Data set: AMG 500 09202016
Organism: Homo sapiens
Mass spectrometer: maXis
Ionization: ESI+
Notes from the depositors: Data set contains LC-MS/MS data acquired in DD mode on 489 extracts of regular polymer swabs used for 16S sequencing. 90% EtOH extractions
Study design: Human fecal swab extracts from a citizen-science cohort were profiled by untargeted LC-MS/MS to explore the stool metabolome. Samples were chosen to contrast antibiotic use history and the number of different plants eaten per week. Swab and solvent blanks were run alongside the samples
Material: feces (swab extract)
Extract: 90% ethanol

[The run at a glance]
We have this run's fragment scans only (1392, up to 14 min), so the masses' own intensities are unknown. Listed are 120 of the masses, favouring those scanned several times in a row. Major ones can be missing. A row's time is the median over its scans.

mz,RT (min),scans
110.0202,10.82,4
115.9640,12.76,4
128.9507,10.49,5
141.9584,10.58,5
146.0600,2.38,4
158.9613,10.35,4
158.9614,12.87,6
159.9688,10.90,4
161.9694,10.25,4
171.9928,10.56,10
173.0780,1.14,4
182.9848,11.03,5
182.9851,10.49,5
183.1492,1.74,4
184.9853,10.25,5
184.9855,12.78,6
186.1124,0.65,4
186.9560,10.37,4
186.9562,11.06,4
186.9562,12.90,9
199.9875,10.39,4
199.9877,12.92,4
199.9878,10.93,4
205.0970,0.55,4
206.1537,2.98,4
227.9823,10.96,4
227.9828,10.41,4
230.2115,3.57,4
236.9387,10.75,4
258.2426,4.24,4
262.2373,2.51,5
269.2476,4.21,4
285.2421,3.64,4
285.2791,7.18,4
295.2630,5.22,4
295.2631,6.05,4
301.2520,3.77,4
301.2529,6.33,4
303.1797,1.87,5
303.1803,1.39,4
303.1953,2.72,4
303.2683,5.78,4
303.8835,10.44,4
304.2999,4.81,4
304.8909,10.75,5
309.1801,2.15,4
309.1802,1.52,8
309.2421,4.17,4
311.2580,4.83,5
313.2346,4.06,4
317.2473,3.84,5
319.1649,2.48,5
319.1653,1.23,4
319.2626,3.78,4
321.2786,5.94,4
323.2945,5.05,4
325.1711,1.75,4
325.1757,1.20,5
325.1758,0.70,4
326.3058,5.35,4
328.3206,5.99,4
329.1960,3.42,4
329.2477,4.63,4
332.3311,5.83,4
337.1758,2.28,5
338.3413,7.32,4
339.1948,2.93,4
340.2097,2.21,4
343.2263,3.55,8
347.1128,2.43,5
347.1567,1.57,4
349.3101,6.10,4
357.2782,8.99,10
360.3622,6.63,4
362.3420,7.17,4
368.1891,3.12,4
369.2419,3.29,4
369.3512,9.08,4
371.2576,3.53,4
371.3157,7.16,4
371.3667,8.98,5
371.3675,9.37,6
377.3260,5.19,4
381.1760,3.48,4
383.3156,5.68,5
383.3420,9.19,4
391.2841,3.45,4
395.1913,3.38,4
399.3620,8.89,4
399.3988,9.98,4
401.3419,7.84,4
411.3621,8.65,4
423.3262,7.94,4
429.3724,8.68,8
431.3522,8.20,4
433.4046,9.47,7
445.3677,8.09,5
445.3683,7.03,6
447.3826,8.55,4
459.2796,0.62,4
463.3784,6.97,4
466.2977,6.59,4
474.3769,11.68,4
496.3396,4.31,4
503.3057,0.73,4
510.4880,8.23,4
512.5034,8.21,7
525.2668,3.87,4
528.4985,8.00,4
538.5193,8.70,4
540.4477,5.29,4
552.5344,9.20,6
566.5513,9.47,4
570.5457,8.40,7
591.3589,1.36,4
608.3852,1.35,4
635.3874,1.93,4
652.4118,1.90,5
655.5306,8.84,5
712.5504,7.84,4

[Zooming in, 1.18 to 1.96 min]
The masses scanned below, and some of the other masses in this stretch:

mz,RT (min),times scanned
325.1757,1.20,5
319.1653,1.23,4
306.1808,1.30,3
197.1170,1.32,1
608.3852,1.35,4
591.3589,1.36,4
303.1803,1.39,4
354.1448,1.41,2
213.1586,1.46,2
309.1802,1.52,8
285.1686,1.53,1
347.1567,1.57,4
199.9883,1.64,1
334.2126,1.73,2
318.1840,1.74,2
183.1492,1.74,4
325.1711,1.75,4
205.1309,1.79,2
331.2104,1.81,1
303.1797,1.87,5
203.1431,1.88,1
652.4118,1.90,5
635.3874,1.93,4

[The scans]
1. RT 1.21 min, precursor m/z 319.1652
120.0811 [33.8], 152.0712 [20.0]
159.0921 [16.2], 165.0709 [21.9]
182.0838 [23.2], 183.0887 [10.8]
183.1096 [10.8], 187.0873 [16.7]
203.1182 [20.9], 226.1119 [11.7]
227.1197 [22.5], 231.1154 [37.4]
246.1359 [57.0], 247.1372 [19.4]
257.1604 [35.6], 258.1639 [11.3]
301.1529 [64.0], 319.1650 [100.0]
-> Ion formula probably C17H23N2O4+.

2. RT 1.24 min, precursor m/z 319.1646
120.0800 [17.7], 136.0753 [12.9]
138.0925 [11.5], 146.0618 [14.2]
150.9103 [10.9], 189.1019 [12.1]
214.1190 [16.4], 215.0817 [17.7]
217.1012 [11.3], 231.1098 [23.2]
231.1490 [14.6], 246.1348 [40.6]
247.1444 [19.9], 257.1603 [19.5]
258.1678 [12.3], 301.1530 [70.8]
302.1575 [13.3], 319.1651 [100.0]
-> Ion formula probably C17H23N2O4+.

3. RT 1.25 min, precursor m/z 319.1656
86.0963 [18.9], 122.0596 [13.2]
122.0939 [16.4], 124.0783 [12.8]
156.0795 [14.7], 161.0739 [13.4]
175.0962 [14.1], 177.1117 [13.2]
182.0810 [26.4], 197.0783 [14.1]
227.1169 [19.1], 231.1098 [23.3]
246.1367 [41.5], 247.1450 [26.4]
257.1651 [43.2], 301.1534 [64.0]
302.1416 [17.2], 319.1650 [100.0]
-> Tentative formulas, best first: C17H23N2O4+ 0.84. If right, neutral C17H22N2O4, [M+H]+. If C17H23N2O4+: assigned ions: 301.1534 C17H21N2O3+, 257.1651 C16H21N2O+, 227.1169 C14H15N2O+, 182.0810 C9H12NO3+, 175.0962 C8H15O4+, 122.0596 C7H8NO+, 86.0963 C5H12N+.

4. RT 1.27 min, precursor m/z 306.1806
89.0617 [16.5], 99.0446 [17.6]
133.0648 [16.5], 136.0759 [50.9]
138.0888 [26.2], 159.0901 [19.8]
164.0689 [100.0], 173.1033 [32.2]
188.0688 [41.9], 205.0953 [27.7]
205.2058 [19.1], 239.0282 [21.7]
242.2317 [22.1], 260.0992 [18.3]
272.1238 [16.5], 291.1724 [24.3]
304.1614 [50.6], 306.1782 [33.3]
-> Ion formula probably C16H24N3O3+. This scan alone may not settle the call. Much of the strong signal is not assigned to this ion.

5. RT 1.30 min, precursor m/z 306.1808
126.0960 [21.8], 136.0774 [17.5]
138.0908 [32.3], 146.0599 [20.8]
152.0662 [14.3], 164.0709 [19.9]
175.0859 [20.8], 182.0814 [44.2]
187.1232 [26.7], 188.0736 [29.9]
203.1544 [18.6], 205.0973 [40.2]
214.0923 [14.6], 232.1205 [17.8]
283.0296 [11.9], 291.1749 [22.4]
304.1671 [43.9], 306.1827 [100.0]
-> No confident match or formula.

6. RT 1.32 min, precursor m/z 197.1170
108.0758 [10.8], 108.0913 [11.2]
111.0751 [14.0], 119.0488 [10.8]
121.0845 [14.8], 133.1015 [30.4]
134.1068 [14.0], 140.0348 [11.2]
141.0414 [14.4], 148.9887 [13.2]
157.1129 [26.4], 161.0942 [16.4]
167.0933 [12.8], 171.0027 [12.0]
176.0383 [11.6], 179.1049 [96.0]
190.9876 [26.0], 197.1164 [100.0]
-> C11H17O3+; most likely C11H16O3 as [M+H]+. No structure assigned.

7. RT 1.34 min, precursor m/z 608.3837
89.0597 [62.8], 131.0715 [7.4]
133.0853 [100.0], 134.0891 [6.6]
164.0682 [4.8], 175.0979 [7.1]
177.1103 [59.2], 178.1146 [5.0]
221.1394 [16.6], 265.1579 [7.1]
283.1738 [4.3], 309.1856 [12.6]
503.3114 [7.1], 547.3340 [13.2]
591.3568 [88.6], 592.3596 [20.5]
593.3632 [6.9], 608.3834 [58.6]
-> Likely HO-PEG13-OH, OCCOCCOCCOCCOCCOCCOCCOCCOCCOCCOCCOCCOCCO (C26H54O14, [M+NH4]+). Likely class: Organooxygen compounds.
Annotated peaks: m/z 89.0597 C4H9O2+ (*CCOCCO) | m/z 133.0853 C6H13O3+ (*CCOCCOCCO) | m/z 265.1579 C19H21O+ | m/z 283.1738 C12H27O7+ (*OCCOCCOCCOCCOCCOCCO) | m/z 309.1856 C21H25O2+ | m/z 591.3568 C26H55O14+ loss of NH3 | m/z 608.3834 C26H58NO14+ precursor
Possible structures for C26H54O14 [M+NH4]+ (probability): HO-PEG13-OH, OCCOCCOCCOCCOCCOCCOCCOCCOCCOCCOCCOCCOCCO: 0.84 | something else: 0.16

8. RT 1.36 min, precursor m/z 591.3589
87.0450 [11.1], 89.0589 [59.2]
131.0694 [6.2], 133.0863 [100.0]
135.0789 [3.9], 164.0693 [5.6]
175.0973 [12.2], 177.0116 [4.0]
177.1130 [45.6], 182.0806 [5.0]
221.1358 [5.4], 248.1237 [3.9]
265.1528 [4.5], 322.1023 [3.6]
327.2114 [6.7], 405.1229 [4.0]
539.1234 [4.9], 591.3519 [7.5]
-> Comes out with scan 7, and together they fit one molecule, C26H54O14, as [M+NH4]+ there and [M+H]+ here. Likely HO-PEG13-OH, OCCOCCOCCOCCOCCOCCOCCOCCOCCOCCOCCOCCOCCO (C26H54O14, [M+H]+). Likely class: Organooxygen compounds. This scan alone may not settle the call.
Annotated peaks: m/z 89.0589 C4H9O2+ (*CCOCCO) | m/z 131.0694 C6H11O3+ | m/z 133.0863 C6H13O3+ (*CCOCCOCCO) | m/z 591.3519 C26H55O14+ precursor
Possible structures for C26H54O14 [M+H]+ (probability): HO-PEG13-OH, OCCOCCOCCOCCOCCOCCOCCOCCOCCOCCOCCOCCOCCO: 0.87 | something else: 0.13

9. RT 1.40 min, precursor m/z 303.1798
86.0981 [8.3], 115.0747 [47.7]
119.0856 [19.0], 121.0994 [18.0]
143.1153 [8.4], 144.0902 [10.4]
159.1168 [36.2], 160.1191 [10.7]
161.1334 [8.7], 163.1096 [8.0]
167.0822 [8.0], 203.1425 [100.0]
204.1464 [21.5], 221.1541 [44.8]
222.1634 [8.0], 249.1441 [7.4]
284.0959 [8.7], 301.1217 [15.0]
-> Ion formula probably C15H27O6+. This scan alone may not settle the call.
Annotated peaks: m/z 115.0747 C6H11O2+ | m/z 119.0856 C9H11+ | m/z 159.1168 C12H15+ | m/z 203.1425 C14H19O+ | m/z 221.1541 C14H21O2+

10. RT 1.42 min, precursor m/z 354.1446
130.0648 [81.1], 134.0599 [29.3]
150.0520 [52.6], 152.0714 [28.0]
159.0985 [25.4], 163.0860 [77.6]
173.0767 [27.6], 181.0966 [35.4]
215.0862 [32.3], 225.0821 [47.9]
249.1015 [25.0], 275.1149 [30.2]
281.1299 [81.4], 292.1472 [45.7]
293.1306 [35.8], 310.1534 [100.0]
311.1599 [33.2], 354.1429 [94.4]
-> Ion formula probably C19H20N3O4+. This scan alone may not settle the call.

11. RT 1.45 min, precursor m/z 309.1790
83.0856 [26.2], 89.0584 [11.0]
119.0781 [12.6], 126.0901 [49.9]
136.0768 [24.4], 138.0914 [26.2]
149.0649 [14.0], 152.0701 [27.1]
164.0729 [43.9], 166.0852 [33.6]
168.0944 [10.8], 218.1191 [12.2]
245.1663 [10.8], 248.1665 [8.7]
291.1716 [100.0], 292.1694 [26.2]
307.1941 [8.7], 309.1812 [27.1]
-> Ion formula probably C16H25N2O4+. This scan alone may not settle the call.

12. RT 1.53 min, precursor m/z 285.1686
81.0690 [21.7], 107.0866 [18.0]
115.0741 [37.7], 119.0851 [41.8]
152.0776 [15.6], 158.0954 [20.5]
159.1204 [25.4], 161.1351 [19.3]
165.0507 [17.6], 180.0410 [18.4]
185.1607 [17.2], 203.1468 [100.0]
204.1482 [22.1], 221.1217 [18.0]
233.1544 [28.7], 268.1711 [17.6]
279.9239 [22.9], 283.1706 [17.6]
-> Low-mass fragments fit 119.0851 C9H11+.

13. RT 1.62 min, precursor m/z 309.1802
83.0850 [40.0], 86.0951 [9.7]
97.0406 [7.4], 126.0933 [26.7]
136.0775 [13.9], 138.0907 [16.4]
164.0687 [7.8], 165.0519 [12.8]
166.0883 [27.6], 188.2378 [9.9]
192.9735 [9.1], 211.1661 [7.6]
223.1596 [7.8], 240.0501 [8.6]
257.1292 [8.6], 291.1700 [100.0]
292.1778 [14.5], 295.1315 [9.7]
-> C16H25N2O4+; most likely C16H24N2O4 as [M+H]+. No structure assigned.
Annotated peaks: m/z 83.0850 C6H11+ | m/z 138.0907 C8H12NO+ | m/z 291.1700 C16H23N2O3+ loss of H2O | m/z 292.1778 C16H24N2O3+•

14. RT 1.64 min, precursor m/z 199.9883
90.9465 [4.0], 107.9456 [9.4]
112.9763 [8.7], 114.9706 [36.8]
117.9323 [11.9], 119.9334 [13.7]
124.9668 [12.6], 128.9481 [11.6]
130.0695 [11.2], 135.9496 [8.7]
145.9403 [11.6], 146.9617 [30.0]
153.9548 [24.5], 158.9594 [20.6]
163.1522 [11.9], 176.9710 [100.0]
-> Reads as inorganic or metal-containing ion.

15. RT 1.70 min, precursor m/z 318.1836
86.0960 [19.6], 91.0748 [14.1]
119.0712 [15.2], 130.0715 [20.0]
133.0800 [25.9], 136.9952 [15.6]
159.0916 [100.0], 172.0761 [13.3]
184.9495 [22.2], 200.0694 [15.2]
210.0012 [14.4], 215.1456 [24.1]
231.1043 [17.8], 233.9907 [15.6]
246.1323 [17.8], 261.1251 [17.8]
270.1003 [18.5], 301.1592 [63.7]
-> Low-mass fragments fit 91.0748 C4H11O2+, 86.0960 C5H12N+. Often a marker: 86.0960 (leucine or isoleucine immonium); isomers are possible.

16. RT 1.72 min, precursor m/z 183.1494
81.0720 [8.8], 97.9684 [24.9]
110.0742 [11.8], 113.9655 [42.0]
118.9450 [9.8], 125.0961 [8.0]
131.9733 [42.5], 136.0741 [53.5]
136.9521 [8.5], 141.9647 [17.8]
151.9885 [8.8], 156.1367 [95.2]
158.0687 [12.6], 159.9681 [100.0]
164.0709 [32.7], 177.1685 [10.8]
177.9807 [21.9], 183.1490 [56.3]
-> Composition C10H19N2O+; not identified further. This scan alone may not settle the call. Much of the strong signal is not assigned to this ion.

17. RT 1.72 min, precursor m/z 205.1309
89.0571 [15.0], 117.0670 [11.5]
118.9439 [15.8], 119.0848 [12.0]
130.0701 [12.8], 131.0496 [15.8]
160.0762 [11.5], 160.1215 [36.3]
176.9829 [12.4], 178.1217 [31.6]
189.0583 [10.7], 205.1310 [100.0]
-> Ion formula probably C10H18N2NaO+. This scan alone may not settle the call.

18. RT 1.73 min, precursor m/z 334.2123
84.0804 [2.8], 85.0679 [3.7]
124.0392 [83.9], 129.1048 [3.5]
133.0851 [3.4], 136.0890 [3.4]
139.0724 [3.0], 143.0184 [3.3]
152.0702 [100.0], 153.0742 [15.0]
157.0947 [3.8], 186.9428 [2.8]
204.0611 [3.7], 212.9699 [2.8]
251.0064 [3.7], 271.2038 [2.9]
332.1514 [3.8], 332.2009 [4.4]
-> C18H28N3O3+; most likely C18H27N3O3 as [M+H]+. No structure assigned.
Annotated peaks: m/z 124.0392 C6H6NO2+ | m/z 152.0702 C8H10NO2+

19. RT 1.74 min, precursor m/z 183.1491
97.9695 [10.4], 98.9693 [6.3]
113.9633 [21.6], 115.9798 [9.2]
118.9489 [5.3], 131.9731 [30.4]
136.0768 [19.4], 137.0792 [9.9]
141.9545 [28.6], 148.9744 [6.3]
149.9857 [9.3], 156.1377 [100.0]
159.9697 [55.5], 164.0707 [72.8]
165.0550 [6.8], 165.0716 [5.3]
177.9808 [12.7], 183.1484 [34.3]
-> Ion formula probably C10H19N2O+. Much of the strong signal is not assigned to this ion.

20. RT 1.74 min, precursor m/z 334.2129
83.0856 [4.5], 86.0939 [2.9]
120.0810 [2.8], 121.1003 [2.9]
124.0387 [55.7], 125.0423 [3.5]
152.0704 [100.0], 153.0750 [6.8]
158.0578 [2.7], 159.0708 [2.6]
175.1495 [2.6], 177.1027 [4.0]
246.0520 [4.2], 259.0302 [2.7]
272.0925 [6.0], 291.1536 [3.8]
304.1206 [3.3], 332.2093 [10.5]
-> C18H28N3O3+; most likely C18H27N3O3 as [M+H]+. No structure assigned. This scan alone may not settle the call.
Annotated peaks: m/z 83.0856 C6H11+ | m/z 124.0387 C6H6NO2+ | m/z 152.0704 C8H10NO2+ | m/z 177.1027 C10H13N2O+

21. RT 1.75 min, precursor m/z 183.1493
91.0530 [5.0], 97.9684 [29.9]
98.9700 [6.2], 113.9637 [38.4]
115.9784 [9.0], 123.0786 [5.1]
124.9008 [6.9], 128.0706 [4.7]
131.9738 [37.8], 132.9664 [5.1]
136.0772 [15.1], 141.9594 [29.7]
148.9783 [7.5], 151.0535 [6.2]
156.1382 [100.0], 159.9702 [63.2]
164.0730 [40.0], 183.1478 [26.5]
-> C10H19N2O+; most likely C10H18N2O as [M+H]+. No structure assigned. Much of the strong signal is not assigned to this ion.

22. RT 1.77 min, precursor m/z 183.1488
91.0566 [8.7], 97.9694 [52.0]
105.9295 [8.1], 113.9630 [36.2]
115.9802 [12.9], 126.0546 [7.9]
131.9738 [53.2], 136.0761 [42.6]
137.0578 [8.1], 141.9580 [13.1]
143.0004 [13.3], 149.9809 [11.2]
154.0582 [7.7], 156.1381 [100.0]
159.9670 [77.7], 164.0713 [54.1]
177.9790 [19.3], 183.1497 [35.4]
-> Ion formula probably C10H19N2O+. Much of the strong signal is not assigned to this ion.

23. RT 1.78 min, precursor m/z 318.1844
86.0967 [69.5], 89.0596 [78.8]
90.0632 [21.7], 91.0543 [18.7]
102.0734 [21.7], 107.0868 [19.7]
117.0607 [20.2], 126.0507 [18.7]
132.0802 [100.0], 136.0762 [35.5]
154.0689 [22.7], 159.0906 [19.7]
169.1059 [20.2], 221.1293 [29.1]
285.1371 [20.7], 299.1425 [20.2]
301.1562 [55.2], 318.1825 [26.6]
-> Tentative formulas, best first: C14H28N3O3S+ 0.64. If right, neutral C14H27N3O3S, [M+H]+. If C14H28N3O3S+: fragment formulas: 159.0906 C10H11N2+, 154.0689 C8H12NS+, 136.0762 C8H10NO+, 132.0802 C9H10N+, 91.0543 C7H7+, 86.0967 C5H12N+.

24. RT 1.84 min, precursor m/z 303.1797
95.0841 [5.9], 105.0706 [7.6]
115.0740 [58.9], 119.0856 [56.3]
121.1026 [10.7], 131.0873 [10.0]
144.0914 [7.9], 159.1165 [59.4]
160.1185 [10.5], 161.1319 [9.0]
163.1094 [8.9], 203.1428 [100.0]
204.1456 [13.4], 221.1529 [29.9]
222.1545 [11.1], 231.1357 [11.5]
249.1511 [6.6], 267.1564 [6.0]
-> Ion formula probably C15H27O6+. This scan alone may not settle the call.
Annotated peaks: m/z 105.0706 C8H9+ | m/z 119.0856 C9H11+ | m/z 159.1165 C12H15+ | m/z 161.1319 C12H17+ | m/z 203.1428 C14H19O+ | m/z 221.1529 C14H21O2+

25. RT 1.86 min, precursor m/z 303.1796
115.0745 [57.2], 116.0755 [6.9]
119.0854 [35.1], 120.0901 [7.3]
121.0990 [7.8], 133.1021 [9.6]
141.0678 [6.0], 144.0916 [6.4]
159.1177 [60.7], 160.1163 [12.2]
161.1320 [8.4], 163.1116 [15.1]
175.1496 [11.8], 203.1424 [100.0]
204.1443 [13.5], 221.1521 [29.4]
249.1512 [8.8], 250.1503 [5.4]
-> Ion formula probably C15H27O6+. This scan alone may not settle the call.
Annotated peaks: m/z 115.0745 C6H11O2+ | m/z 119.0854 C9H11+ | m/z 161.1320 C12H17+ | m/z 163.1116 C11H15O+ | m/z 203.1424 C14H19O+

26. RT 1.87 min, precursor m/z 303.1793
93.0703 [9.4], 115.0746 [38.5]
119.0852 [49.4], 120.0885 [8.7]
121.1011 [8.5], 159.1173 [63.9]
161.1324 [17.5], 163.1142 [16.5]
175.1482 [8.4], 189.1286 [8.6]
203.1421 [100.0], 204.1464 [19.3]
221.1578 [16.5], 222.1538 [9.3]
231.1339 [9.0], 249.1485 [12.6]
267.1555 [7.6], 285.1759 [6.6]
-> C15H27O6+; most likely C15H26O6 as [M+H]+. No structure assigned.
Annotated peaks: m/z 93.0703 C7H9+ | m/z 115.0746 C6H11O2+ | m/z 119.0852 C9H11+ | m/z 121.1011 C9H13+ | m/z 159.1173 C12H15+ | m/z 161.1324 C12H17+ | m/z 175.1482 C13H19+ | m/z 203.1421 C14H19O+ | m/z 249.1485 C15H21O3+ loss of 3 H2O

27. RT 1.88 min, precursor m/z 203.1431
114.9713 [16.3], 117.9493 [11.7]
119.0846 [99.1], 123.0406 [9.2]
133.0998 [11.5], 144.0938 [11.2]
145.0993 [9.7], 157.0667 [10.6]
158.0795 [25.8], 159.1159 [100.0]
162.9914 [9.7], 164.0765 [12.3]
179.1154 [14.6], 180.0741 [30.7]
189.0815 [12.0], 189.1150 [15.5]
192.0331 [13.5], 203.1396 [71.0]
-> Low-mass fragments fit 159.1159 C12H15+.

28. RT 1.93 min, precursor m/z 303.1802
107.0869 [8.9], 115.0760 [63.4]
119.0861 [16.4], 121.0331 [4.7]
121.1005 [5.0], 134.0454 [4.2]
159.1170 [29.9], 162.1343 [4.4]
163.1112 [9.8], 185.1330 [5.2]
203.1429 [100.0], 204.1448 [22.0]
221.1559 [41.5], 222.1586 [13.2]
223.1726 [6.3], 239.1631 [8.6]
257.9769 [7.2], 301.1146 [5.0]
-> Ion formula probably C15H27O6+. This scan alone may not settle the call.
Annotated peaks: m/z 115.0760 C6H11O2+ | m/z 119.0861 C9H11+ | m/z 121.1005 C9H13+ | m/z 159.1170 C12H15+ | m/z 163.1112 C11H15O+ | m/z 185.1330 C14H17+ | m/z 203.1429 C14H19O+ | m/z 239.1631 C14H23O3+ loss of CH2O2 + H2O

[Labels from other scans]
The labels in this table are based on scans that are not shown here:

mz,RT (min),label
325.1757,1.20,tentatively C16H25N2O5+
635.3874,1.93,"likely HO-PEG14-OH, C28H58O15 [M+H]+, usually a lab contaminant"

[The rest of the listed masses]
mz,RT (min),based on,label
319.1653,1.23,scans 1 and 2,tentatively C17H23N2O4+
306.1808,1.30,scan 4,tentatively C16H24N3O3+ (the spectrum may be mixed)
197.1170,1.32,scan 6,probably C11H16O3 [M+H]+
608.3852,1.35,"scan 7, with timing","probably [M+NH4]+ of the molecule that gives 591.3589 (likely HO-PEG13-OH), usually a lab contaminant"
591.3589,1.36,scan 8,"likely HO-PEG13-OH, C26H54O14 [M+H]+, usually a lab contaminant"
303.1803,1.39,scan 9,tentatively C15H27O6+
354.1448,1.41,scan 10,tentatively C19H20N3O4+
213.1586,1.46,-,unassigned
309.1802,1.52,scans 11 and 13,probably C16H24N2O4 [M+H]+
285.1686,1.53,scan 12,unassigned
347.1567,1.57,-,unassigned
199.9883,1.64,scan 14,probably an inorganic or metal-containing ion
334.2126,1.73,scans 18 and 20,probably C18H27N3O3 [M+H]+
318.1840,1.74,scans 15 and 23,unassigned
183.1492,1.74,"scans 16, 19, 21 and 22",probably C10H18N2O [M+H]+ (the spectrum may be mixed)
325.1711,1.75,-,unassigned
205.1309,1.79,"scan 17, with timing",probably [M+Na]+ of the molecule that gives 183.1492 (C10H18N2O)
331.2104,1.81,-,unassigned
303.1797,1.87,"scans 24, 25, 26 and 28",probably C15H26O6 [M+H]+
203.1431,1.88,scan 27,unassigned
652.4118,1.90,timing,"probably [M+NH4]+ of the molecule that gives 635.3874 (likely HO-PEG14-OH), usually a lab contaminant"

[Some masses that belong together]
- At 1.36 min, 2 masses probably come from one molecule, likely HO-PEG13-OH (C26H54O14), usually a lab contaminant: 591.3589 [M+H]+ and 608.3852 [M+NH4]+.
- At 1.74 min, 2 masses probably come from one molecule, C10H18N2O: 183.1492 [M+H]+ and 205.1309 [M+Na]+.
- At 1.93 min, 2 masses probably come from one molecule, likely HO-PEG14-OH (C28H58O15), usually a lab contaminant: 635.3874 [M+H]+ and 652.4118 [M+NH4]+.